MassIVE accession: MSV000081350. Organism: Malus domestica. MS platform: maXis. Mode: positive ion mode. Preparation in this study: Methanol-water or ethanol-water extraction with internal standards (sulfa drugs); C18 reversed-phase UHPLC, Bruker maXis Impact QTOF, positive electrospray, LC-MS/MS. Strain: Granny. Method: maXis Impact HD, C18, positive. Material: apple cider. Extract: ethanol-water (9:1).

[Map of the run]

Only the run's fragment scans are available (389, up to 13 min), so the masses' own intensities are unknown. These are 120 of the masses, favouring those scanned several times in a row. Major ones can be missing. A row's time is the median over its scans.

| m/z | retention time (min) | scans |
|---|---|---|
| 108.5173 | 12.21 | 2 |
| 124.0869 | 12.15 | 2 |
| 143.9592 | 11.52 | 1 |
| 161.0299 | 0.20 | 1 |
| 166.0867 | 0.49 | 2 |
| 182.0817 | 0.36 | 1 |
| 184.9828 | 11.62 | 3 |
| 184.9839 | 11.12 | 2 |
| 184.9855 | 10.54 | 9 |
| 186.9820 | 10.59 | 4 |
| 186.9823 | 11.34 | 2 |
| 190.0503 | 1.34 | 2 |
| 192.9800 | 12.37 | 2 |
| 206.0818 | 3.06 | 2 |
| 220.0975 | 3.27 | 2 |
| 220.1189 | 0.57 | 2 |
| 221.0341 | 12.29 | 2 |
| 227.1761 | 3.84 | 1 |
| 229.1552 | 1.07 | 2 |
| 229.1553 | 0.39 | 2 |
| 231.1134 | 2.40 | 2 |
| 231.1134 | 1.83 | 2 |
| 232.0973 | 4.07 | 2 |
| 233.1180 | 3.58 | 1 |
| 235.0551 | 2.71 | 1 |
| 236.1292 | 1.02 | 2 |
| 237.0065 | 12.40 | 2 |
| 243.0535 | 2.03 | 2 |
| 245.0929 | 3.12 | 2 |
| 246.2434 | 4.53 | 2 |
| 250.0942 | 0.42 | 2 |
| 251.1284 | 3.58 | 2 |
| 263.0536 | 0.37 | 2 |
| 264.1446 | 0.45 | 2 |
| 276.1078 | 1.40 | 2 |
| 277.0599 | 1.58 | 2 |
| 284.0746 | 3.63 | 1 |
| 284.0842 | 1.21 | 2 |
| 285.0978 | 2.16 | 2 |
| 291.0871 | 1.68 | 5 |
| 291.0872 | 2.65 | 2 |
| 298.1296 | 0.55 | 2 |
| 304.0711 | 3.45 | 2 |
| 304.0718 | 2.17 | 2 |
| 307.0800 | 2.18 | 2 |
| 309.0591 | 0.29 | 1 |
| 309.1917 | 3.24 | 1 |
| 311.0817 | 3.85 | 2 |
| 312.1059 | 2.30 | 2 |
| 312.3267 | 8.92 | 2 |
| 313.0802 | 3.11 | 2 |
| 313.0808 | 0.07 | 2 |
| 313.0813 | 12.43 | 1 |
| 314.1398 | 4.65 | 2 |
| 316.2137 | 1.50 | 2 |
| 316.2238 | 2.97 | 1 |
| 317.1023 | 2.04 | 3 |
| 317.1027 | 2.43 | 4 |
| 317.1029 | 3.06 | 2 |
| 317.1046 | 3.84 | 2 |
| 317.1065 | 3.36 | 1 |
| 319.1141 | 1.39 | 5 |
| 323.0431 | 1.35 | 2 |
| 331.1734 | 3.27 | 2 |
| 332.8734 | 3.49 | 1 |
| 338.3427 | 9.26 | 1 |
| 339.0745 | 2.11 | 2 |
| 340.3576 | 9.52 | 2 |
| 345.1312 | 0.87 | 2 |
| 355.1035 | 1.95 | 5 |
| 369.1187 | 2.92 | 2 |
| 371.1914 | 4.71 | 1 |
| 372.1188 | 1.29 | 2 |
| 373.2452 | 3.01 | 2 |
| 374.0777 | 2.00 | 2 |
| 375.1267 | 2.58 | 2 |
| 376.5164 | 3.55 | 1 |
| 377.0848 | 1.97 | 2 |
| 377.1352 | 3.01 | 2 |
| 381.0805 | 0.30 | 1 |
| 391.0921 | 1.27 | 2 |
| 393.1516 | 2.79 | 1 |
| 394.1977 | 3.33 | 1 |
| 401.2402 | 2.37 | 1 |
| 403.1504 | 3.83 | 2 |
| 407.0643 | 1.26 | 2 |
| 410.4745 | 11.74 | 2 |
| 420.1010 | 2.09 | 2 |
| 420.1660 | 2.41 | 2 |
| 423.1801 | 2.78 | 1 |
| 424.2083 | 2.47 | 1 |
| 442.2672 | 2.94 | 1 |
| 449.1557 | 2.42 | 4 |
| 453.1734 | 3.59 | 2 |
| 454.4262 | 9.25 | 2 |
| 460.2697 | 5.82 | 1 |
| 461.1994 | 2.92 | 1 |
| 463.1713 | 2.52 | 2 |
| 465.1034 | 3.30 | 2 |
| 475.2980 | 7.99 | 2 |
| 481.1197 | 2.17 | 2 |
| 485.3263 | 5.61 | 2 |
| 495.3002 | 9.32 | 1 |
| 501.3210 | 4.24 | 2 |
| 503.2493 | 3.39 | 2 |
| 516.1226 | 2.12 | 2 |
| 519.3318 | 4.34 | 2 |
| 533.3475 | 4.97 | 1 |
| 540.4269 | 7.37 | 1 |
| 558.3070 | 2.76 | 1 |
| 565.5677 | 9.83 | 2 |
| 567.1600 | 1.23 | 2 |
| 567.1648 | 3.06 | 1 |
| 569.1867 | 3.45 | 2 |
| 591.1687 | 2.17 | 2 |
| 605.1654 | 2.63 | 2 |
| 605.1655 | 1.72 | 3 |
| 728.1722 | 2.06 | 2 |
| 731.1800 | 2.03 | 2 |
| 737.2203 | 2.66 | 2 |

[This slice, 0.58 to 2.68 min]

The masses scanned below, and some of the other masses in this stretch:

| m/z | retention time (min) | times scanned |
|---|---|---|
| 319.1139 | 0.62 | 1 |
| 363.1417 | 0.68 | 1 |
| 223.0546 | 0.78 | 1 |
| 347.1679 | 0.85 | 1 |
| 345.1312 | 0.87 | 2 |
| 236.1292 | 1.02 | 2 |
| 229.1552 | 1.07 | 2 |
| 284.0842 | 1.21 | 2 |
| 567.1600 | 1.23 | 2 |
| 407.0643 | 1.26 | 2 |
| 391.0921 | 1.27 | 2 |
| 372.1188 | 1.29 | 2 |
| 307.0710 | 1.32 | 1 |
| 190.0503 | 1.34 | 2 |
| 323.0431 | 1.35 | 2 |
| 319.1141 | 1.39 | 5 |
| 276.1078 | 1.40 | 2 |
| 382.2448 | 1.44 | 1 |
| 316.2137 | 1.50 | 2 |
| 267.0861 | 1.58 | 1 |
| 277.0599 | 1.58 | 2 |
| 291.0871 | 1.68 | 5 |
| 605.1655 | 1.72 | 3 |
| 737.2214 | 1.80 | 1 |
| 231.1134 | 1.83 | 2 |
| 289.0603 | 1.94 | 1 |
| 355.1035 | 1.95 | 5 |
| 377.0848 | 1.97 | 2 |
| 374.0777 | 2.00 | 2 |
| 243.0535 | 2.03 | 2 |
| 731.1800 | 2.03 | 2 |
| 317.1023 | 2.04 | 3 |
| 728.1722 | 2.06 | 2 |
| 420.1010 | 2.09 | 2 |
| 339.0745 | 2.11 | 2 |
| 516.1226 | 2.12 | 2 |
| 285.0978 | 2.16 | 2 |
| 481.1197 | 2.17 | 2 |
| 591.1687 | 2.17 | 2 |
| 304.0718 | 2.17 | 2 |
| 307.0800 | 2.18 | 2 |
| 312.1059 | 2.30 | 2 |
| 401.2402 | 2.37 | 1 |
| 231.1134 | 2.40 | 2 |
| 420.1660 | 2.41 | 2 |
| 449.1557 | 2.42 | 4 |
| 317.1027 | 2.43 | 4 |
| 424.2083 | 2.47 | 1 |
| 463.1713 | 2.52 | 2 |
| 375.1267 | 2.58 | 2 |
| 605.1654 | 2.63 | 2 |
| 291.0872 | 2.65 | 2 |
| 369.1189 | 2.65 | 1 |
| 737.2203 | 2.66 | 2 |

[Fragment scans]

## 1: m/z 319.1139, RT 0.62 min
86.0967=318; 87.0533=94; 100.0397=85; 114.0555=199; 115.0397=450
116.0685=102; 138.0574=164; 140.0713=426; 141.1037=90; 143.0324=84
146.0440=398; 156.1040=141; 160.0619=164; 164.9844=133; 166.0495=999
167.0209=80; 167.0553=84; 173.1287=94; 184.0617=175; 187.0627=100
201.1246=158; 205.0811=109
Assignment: Low-mass fragments fit 173.1287 C8H17N2O2+, 160.0619 C7H6N5+, 100.0397 C4H6NO2+, 86.0967 C5H12N+. Commonly read as 86.0967 (leucine or isoleucine immonium), though other structures fit. Formula: undetermined. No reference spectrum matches.

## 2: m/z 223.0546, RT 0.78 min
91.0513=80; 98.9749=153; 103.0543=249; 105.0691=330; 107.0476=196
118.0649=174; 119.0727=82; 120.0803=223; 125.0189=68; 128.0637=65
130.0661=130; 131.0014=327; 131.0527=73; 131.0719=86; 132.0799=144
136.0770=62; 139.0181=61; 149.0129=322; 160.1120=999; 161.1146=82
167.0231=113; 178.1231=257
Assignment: Low-mass fragments fit 120.0803 C8H10N+, 118.0649 C8H8N+, 103.0543 C8H7+. Commonly read as 120.0803 (phenylalanine immonium), though other structures fit. Formula: undetermined. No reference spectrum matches.

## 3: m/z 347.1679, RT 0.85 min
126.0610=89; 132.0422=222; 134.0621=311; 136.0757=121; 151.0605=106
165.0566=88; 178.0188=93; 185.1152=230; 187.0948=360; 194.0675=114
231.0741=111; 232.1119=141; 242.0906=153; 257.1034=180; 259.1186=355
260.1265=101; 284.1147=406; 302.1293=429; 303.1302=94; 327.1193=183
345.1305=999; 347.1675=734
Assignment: Composition C14H28NaO8+; not identified further. This scan alone may not settle the call.

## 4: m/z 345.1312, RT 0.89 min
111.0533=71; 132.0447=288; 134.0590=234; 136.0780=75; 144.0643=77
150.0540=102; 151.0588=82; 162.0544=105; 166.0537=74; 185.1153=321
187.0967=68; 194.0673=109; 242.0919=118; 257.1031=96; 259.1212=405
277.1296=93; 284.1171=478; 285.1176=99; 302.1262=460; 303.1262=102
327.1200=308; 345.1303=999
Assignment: Neutral losses: H2O to 327.1200. Formula: undetermined. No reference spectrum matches.

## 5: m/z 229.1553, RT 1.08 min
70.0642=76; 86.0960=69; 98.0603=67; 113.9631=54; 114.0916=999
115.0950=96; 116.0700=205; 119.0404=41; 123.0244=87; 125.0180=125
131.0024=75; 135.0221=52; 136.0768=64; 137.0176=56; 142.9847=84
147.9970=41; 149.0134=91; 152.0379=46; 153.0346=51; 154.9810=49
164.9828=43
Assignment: C11H21N2O3+; most likely C11H20N2O3 as [M+H]+. No structure assigned. This scan alone may not settle the call. Estimated probability 0.92.
Peak formulas, by exact mass:
m/z 116.0700 C5H10NO2+
m/z 114.0916 C6H12NO+
m/z 98.0603 C5H8NO+
m/z 86.0960 C5H12N+
m/z 70.0642 C4H8N+

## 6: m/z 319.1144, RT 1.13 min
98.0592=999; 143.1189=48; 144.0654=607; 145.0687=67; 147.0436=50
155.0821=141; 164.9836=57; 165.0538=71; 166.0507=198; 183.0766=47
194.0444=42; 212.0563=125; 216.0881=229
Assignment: C12H19N2O8+; most likely C12H18N2O8 as [M+H]+. No structure assigned. Estimated probability 0.88.
Peak formulas, by exact mass:
m/z 194.0444 C9H8NO4+
m/z 183.0766 C8H11N2O3+
m/z 165.0538 C9H9O3+
m/z 155.0821 C7H11N2O2+
m/z 147.0436 C9H7O2+
m/z 144.0654 C6H10NO3+
m/z 98.0592 C5H8NO+

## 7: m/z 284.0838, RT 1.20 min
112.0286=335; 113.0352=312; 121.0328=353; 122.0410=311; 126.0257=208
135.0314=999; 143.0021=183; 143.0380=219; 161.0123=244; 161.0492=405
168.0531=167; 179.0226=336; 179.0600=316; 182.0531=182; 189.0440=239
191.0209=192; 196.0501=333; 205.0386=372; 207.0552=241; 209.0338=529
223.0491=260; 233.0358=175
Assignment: Formula: undetermined. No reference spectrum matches.

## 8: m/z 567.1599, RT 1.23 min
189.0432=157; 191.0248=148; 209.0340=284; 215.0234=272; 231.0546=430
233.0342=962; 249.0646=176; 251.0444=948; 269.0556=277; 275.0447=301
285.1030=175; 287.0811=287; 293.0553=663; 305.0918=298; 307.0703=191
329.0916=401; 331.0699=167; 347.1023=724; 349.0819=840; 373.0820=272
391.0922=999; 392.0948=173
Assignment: Formula candidates: C26H28N2NaO11+, score 0.30. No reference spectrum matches.

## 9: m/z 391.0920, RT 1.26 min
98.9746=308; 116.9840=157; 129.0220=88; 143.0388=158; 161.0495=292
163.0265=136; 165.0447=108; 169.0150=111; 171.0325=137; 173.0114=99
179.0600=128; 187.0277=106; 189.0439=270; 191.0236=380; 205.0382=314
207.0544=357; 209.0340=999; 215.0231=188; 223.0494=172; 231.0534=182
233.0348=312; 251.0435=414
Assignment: Reads as calcium adduct ion (CaC15H22NO7Na+). Estimated probability 0.60.

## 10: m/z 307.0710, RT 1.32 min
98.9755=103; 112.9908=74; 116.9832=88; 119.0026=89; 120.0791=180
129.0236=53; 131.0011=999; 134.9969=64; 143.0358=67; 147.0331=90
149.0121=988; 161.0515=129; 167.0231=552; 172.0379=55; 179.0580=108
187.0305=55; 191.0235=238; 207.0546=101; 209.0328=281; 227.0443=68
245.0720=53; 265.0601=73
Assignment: Reads as calcium adduct ion (CaC10H19O8+). Estimated probability 0.90.

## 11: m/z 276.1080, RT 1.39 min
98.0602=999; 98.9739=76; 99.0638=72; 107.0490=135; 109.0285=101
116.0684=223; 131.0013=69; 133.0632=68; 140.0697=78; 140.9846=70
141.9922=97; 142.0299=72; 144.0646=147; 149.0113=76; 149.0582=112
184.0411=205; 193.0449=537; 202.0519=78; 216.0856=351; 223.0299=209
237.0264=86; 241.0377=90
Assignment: C11H18NO7+; most likely C11H17NO7 as [M+H]+. No structure assigned. This scan alone may not settle the call. Estimated probability 0.76.
Peak formulas, by exact mass:
m/z 216.0856 C9H14NO5+ loss of C2H4O2
m/z 144.0646 C6H10NO3+
m/z 140.0697 C7H10NO2+
m/z 109.0285 C6H5O2+
m/z 107.0490 C7H7O+
m/z 98.0602 C5H8NO+

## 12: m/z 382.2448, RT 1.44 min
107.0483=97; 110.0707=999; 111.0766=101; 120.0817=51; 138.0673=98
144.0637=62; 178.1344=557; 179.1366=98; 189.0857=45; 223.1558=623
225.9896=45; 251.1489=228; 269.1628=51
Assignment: C18H32N5O4+; most likely C18H31N5O4 as [M+H]+. No structure assigned. Estimated probability 0.96.
Peak formulas, by exact mass:
m/z 251.1489 C12H19N4O2+
m/z 223.1558 C11H19N4O+
m/z 178.1344 C10H16N3+
m/z 110.0707 C5H8N3+
m/z 107.0483 C7H7O+
Possible structures for C18H31N5O4 [M+H]+ (probability):
16% CC(C)CC(NC(=O)C(CC(C)C)NC(=O)C(N)Cc1cnc[nH]1)C(=O)O
8% CCC(C)C(NC(=O)C(CC(C)C)NC(=O)C(N)Cc1cnc[nH]1)C(=O)O
8% CCC(C)C(NC(=O)C(NC(=O)C(N)Cc1cnc[nH]1)C(C)CC)C(=O)O
6% CCC(C)C(NC(=O)C(N)Cc1cnc[nH]1)C(=O)NC(CC(C)C)C(=O)O
62% other

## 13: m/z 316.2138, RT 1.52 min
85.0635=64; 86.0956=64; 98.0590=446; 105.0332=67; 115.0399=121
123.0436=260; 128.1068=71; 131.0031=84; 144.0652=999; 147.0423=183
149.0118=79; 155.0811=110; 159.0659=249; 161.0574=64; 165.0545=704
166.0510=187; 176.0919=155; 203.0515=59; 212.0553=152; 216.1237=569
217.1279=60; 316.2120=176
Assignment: Best ion formula, uncertain: C16H30NO5+. This scan alone may not settle the call. Estimated probability 0.64.
Peak formulas, by exact mass:
m/z 316.2120 C16H30NO5+ precursor
m/z 176.0919 C7H14NO4+
m/z 165.0545 C9H9O3+
m/z 159.0659 C7H11O4+
m/z 144.0652 C6H10NO3+
m/z 128.1068 C7H14NO+
m/z 123.0436 C7H7O2+
m/z 105.0332 C7H5O+
m/z 98.0590 C5H8NO+
m/z 86.0956 C5H12N+

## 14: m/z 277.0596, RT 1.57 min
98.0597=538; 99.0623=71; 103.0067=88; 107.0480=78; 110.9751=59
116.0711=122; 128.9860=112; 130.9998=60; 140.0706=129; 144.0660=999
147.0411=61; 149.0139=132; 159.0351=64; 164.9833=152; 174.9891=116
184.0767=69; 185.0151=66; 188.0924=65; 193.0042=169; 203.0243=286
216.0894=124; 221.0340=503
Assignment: Likely metal adduct ion. This scan alone may not settle the call. Estimated probability 0.80.

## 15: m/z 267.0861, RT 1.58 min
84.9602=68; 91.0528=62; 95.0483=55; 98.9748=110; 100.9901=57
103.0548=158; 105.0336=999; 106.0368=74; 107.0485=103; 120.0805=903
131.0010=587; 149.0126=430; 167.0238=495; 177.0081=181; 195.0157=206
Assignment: Neutral losses: C6H10O5 to 105.0336. Low-mass fragments fit 120.0805 C8H10N+, 107.0485 C7H7O+. Commonly read as 120.0805 (phenylalanine immonium), though other structures fit. Formula: undetermined. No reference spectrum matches.

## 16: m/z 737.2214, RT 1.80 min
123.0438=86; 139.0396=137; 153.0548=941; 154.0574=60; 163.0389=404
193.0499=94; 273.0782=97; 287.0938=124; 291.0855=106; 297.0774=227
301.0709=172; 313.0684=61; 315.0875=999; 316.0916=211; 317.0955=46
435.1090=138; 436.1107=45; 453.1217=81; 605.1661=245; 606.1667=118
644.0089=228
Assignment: Low-mass fragments fit 153.0548 C8H9O3+, 123.0438 C7H7O2+. Formula: undetermined. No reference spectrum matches.

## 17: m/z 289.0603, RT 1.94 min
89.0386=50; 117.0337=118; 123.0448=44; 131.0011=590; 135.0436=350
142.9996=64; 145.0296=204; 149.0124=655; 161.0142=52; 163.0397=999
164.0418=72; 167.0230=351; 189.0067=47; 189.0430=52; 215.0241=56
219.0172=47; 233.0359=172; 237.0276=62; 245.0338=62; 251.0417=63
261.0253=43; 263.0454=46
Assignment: Reads as calcium adduct ion (CaC10H17O7+). Estimated probability 0.69.

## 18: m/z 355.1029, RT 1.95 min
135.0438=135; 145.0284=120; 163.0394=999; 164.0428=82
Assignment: Neutral formula C16H18O9 ([M+H]+); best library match Chlorogenic Acid, SMILES c1cc(O)c(O)cc1C=CC(=O)OC1CC(O)(C(=O)O)CC(O)C1O. Could also be Cryptochlorogenic acid (O=C(C=Cc1ccc(O)c(O)c1)OC1C(O)CC(O)(C(=O)O)CC1O).
Peak formulas, by exact mass:
m/z 163.0394 C9H7O3+
m/z 145.0284 C9H5O2+
m/z 135.0438 C8H7O2+

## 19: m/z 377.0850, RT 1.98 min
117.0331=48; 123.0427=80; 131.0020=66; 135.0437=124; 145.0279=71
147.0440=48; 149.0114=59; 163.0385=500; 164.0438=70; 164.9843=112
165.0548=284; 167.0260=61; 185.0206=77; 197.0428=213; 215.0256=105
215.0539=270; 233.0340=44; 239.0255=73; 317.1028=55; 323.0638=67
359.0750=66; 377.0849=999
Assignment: Appears at about the same time as scan 18, and the two masses fit one molecule, C16H18O9, as [M+H]+ there and [M+Na]+ here. [M+Na]+ of C16H18O9; best candidate, uncertain: Chlorogenic Acid, O=C(C=Cc1ccc(O)c(O)c1)OC1CC(O)(C(=O)O)CC(O)C1O. Estimated probability 0.67.
Peak formulas, by exact mass:
m/z 377.0849 C16H18NaO9+ precursor
m/z 215.0539 C9H11O6+
m/z 185.0206 C9H6NaO3+
m/z 165.0548 C9H9O3+
m/z 163.0385 C9H7O3+
m/z 147.0440 C9H7O2+
m/z 145.0279 C9H5O2+
m/z 135.0437 C8H7O2+
m/z 117.0331 C8H5O+
Possible structures for C16H18O9 [M+Na]+ (probability):
67% Chlorogenic Acid, O=C(C=Cc1ccc(O)c(O)c1)OC1CC(O)(C(=O)O)CC(O)C1O
15% Cryptochlorogenic acid, O=C(C=Cc1ccc(O)c(O)c1)OC1C(O)CC(O)(C(=O)O)CC1O
3% 1-Caffeoylquinic acid, O=C(C=Cc1ccc(O)c(O)c1)OC1(C(=O)O)CC(O)C(O)C(O)C1
15% other

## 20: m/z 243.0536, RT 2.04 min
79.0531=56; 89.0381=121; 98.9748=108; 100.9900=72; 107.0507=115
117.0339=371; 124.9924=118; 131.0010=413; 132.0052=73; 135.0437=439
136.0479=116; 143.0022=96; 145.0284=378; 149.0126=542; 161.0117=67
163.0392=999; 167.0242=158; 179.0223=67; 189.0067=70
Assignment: Reads as calcium adduct ion (CaC7H13N3O4+). Estimated probability 0.68.

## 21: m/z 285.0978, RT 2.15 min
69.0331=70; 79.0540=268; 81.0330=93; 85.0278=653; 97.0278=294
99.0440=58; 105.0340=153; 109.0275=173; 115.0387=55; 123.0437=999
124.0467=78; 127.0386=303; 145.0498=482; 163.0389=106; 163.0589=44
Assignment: [M+H]+ of C13H16O7; probably Benzoyl-beta-D-glucoside, O=C(OC1OC(CO)C(O)C(O)C1O)c1ccccc1 or a near isomer. Estimated probability 0.75. Likely class: Organooxygen compounds.
Peak formulas, by exact mass:
m/z 163.0589 C6H11O5+
m/z 163.0389 C9H7O3+
m/z 145.0498 C6H9O4+
m/z 127.0386 C6H7O3+
m/z 123.0437 C7H7O2+
m/z 115.0387 C5H7O3+
m/z 109.0275 C6H5O2+
m/z 105.0340 C7H5O+
m/z 99.0440 C5H7O2+
m/z 97.0278 C5H5O2+
m/z 85.0278 C4H5O2+
m/z 81.0330 C5H5O+
m/z 79.0540 C6H7+
m/z 69.0331 C4H5O+

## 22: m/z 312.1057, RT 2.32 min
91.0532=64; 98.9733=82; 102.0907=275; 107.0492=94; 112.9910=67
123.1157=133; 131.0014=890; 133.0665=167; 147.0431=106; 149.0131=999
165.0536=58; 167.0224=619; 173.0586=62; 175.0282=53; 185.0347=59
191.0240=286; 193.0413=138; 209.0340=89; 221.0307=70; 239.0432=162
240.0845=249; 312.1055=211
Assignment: Composition C12H19NNaO7+; not identified further. Another ion of the same compound would help confirm this. Some main peaks are unassigned, so the spectrum may be mixed.

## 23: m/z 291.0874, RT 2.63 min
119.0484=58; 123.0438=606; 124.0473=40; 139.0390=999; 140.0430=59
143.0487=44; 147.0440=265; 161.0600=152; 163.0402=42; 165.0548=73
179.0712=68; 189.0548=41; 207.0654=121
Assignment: C15H14O6, seen as [M+H]+. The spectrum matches epicatechin, Oc1cc(O)c2c(c1)OC(c1ccc(O)c(O)c1)C(O)C2 (MSI level 2). The isomer 3`,4,4`,5,7-Pentahydroxyflavan (Oc1cc(O)c2c(c1)OC(c1ccc(O)c(O)c1)CC2O) fits about as well.
Peak formulas, by exact mass:
m/z 207.0654 C11H11O4+ loss of C4H4O2
m/z 189.0548 C11H9O3+
m/z 165.0548 C9H9O3+
m/z 161.0600 C10H9O2+
m/z 147.0440 C9H7O2+
m/z 143.0487 C10H7O+
m/z 139.0390 C7H7O3+
m/z 123.0438 C7H7O2+
m/z 119.0484 C8H7O+

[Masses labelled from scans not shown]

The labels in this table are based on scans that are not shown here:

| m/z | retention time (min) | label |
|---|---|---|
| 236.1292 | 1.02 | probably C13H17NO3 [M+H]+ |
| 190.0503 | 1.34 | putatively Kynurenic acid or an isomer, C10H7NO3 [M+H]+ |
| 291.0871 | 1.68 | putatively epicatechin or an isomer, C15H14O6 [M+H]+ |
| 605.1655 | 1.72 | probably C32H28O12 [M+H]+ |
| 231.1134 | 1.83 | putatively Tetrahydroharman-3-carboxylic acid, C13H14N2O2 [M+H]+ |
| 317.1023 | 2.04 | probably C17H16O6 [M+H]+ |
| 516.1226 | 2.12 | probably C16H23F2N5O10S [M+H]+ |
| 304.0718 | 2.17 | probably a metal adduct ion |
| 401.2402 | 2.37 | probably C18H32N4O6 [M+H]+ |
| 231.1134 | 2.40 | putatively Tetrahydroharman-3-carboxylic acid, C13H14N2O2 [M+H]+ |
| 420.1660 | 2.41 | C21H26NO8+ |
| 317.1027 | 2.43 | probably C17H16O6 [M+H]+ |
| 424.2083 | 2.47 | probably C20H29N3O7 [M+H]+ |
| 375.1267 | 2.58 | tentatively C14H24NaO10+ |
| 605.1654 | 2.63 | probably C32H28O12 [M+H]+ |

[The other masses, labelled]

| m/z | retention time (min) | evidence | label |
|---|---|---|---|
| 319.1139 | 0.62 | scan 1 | no label |
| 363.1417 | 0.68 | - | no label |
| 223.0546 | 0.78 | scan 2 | no label |
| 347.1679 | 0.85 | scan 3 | probably C14H28NaO8+ |
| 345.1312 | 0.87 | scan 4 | no label |
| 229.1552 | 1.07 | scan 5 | probably C11H20N2O3 [M+H]+ |
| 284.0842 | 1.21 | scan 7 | no label |
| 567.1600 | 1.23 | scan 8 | no label |
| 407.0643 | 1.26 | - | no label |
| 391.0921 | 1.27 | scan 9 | probably a calcium adduct ion |
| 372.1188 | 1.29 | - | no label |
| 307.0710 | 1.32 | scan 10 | probably a calcium adduct ion |
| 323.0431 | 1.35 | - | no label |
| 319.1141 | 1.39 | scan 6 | probably C12H18N2O8 [M+H]+ |
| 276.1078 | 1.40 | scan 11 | probably C11H17NO7 [M+H]+ |
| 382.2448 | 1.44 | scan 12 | probably C18H31N5O4 [M+H]+ |
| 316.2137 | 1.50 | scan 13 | tentatively C16H30NO5+ |
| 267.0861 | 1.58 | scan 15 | no label |
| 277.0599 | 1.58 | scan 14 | probably a metal adduct ion |
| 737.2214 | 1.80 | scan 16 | no label |
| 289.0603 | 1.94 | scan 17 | probably a calcium adduct ion |
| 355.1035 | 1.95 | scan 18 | putatively Chlorogenic Acid or an isomer, C16H18O9 [M+H]+ |
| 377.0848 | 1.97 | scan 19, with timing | probably [M+Na]+ of the molecule that gives 355.1035 (putatively Chlorogenic Acid or an isomer) |
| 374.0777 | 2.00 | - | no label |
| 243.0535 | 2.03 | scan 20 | probably a calcium adduct ion |
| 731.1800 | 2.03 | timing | probably [2M+Na]+ of the molecule that gives 355.1035 (putatively Chlorogenic Acid or an isomer) |
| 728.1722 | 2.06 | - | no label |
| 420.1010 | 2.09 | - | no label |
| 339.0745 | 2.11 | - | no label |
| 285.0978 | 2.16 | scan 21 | likely Benzoyl-beta-D-glucoside or an isomer, C13H16O7 [M+H]+ |
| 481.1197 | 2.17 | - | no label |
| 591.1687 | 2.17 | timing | probably [2M+Na]+ of the molecule that gives 285.0978 (likely Benzoyl-beta-D-glucoside or an isomer) |
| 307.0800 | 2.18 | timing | probably [M+Na]+ of the molecule that gives 285.0978 (likely Benzoyl-beta-D-glucoside or an isomer) |
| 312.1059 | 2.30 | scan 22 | probably C12H19NNaO7+ (the spectrum may be mixed) |
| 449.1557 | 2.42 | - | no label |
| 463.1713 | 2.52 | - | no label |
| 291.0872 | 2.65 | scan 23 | putatively epicatechin or an isomer, C15H14O6 [M+H]+ |
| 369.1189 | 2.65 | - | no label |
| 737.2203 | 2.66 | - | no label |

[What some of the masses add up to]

- At 1.95 min, 3 masses probably come from one molecule, putatively Chlorogenic Acid or an isomer (C16H18O9): 355.1035 [M+H]+, 377.0848 [M+Na]+ and 731.1800 [2M+Na]+.
- At 2.16 min, 3 masses probably come from one molecule, likely Benzoyl-beta-D-glucoside or an isomer (C13H16O7): 285.0978 [M+H]+, 307.0800 [M+Na]+ and 591.1687 [2M+Na]+.